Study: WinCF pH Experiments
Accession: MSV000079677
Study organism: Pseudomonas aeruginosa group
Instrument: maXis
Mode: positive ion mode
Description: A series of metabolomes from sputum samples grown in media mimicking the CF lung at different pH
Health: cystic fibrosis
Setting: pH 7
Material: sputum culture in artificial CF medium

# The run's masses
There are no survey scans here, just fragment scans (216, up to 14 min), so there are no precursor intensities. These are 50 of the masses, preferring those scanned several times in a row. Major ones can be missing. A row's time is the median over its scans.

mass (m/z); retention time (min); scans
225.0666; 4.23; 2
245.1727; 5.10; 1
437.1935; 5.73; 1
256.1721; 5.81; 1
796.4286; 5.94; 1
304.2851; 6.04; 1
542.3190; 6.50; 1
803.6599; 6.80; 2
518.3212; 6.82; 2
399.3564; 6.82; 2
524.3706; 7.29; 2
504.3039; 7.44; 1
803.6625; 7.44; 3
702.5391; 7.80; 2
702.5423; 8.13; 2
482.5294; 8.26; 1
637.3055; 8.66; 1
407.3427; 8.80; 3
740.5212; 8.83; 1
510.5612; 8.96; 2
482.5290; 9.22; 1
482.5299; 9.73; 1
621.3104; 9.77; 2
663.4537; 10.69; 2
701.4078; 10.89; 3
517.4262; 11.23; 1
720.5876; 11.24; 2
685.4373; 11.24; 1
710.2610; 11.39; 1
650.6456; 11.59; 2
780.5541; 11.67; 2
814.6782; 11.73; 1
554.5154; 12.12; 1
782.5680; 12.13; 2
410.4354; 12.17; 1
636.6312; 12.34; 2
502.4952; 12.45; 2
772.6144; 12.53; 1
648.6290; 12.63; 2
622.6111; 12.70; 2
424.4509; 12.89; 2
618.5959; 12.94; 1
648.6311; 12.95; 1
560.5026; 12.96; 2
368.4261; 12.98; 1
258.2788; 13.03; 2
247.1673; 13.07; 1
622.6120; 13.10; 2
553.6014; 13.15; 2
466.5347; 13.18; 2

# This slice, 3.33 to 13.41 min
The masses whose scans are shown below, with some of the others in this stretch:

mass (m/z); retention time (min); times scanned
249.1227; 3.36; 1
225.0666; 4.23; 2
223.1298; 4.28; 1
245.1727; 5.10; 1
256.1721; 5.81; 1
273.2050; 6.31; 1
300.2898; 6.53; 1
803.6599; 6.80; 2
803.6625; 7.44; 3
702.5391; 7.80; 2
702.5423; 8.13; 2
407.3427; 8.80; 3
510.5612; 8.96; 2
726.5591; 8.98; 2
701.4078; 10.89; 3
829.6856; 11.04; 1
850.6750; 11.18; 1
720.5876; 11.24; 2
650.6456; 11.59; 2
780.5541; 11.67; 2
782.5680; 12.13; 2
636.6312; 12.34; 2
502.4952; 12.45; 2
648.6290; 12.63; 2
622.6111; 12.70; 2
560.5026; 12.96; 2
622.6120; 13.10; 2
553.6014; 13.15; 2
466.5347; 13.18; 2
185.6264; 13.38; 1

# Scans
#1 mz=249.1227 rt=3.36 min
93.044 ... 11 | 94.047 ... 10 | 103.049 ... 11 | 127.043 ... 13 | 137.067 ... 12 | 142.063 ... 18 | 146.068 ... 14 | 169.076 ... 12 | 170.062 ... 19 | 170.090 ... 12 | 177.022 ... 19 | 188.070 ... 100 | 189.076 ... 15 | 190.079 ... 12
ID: C13H17N2O3+; most likely C13H16N2O3 as [M+H]+. No structure assigned. (p = 0.80).
Fragment ions: m/z 93.044 C5H5N2+; m/z 103.049 C3H7N2O2+; m/z 169.076 C11H9N2+; m/z 188.070 C11H10NO2+

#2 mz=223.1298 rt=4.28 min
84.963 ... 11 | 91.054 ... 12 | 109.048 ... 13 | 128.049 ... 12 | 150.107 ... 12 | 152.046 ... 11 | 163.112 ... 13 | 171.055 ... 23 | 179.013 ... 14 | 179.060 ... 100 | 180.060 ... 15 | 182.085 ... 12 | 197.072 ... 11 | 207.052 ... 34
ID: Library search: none. Formula: undetermined.

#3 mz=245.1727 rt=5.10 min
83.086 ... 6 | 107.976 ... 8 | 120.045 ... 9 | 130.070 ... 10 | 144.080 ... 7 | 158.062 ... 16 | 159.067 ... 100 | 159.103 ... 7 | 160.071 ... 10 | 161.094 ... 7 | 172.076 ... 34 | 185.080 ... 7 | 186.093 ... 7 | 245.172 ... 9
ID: Tentative composition C16H22NO+. The selected precursor is its M+1 isotope peak. (p = 0.57)

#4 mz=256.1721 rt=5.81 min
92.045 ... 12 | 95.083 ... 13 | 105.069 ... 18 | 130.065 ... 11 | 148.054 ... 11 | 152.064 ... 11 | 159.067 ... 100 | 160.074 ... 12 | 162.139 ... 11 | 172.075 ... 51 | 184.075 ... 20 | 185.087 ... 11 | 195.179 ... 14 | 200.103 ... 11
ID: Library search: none. Formula: undetermined.

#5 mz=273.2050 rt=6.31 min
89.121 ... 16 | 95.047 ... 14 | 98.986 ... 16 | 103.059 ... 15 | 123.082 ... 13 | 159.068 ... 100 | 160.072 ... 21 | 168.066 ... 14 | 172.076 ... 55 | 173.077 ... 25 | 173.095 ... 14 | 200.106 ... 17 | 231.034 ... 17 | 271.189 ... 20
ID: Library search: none. Formula: undetermined.

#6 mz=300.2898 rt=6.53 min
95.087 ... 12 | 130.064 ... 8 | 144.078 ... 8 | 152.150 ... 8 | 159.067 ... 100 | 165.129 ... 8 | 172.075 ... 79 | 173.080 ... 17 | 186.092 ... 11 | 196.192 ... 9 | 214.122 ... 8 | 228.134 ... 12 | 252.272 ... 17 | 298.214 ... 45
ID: Composition C18H38NO2+; not identified further. Much of the strong signal is not assigned to this ion.

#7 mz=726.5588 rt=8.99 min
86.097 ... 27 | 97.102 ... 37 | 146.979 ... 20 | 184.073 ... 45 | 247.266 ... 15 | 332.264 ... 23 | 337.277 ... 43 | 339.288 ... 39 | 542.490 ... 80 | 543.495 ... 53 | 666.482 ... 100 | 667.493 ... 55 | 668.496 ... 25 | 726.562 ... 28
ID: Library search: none. Formula: undetermined. By mass alone: 86.097 C5H12N+.

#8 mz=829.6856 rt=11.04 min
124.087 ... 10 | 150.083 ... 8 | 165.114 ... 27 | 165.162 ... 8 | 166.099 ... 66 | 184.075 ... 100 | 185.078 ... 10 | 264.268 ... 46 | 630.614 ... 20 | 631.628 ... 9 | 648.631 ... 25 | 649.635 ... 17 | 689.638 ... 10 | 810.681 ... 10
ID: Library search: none. Formula: undetermined.

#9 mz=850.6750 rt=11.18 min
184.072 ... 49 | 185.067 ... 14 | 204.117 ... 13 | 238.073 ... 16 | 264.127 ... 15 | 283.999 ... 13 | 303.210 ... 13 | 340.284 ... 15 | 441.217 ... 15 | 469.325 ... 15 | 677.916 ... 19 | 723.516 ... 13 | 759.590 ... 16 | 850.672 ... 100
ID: Tentative composition C50H93NO7P+. This scan alone may not settle the call.

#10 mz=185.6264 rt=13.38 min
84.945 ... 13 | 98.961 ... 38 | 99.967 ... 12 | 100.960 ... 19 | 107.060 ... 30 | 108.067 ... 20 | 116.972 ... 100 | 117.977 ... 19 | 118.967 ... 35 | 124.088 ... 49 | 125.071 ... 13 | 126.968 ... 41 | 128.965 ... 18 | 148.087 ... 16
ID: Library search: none. Formula: undetermined.

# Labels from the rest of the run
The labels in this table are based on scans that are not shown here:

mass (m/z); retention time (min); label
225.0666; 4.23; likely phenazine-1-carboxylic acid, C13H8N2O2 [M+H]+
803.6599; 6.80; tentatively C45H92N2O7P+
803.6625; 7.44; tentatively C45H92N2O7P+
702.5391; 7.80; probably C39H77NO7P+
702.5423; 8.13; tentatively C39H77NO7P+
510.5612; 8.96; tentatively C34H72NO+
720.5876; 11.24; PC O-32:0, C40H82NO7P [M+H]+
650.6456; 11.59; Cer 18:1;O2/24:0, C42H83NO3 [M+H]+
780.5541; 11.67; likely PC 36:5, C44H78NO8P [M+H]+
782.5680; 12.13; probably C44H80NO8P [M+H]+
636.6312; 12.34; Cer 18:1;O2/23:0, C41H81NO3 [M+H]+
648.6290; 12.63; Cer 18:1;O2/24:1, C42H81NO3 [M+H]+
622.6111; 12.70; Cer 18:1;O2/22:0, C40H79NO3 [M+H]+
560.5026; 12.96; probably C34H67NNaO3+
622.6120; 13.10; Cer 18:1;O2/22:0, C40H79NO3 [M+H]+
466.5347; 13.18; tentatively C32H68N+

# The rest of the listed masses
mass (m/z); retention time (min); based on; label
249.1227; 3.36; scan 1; probably C13H16N2O3 [M+H]+
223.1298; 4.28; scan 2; unknown
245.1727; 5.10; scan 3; perhaps an isotope peak of C16H22NO+
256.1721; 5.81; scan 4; unknown
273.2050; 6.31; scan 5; unknown
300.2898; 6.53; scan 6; probably C18H38NO2+ (the spectrum may be mixed)
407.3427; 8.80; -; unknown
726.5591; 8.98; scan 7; unknown
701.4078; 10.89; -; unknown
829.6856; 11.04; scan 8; unknown
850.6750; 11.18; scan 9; tentatively C50H93NO7P+
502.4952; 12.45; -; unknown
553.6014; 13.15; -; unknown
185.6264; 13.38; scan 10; unknown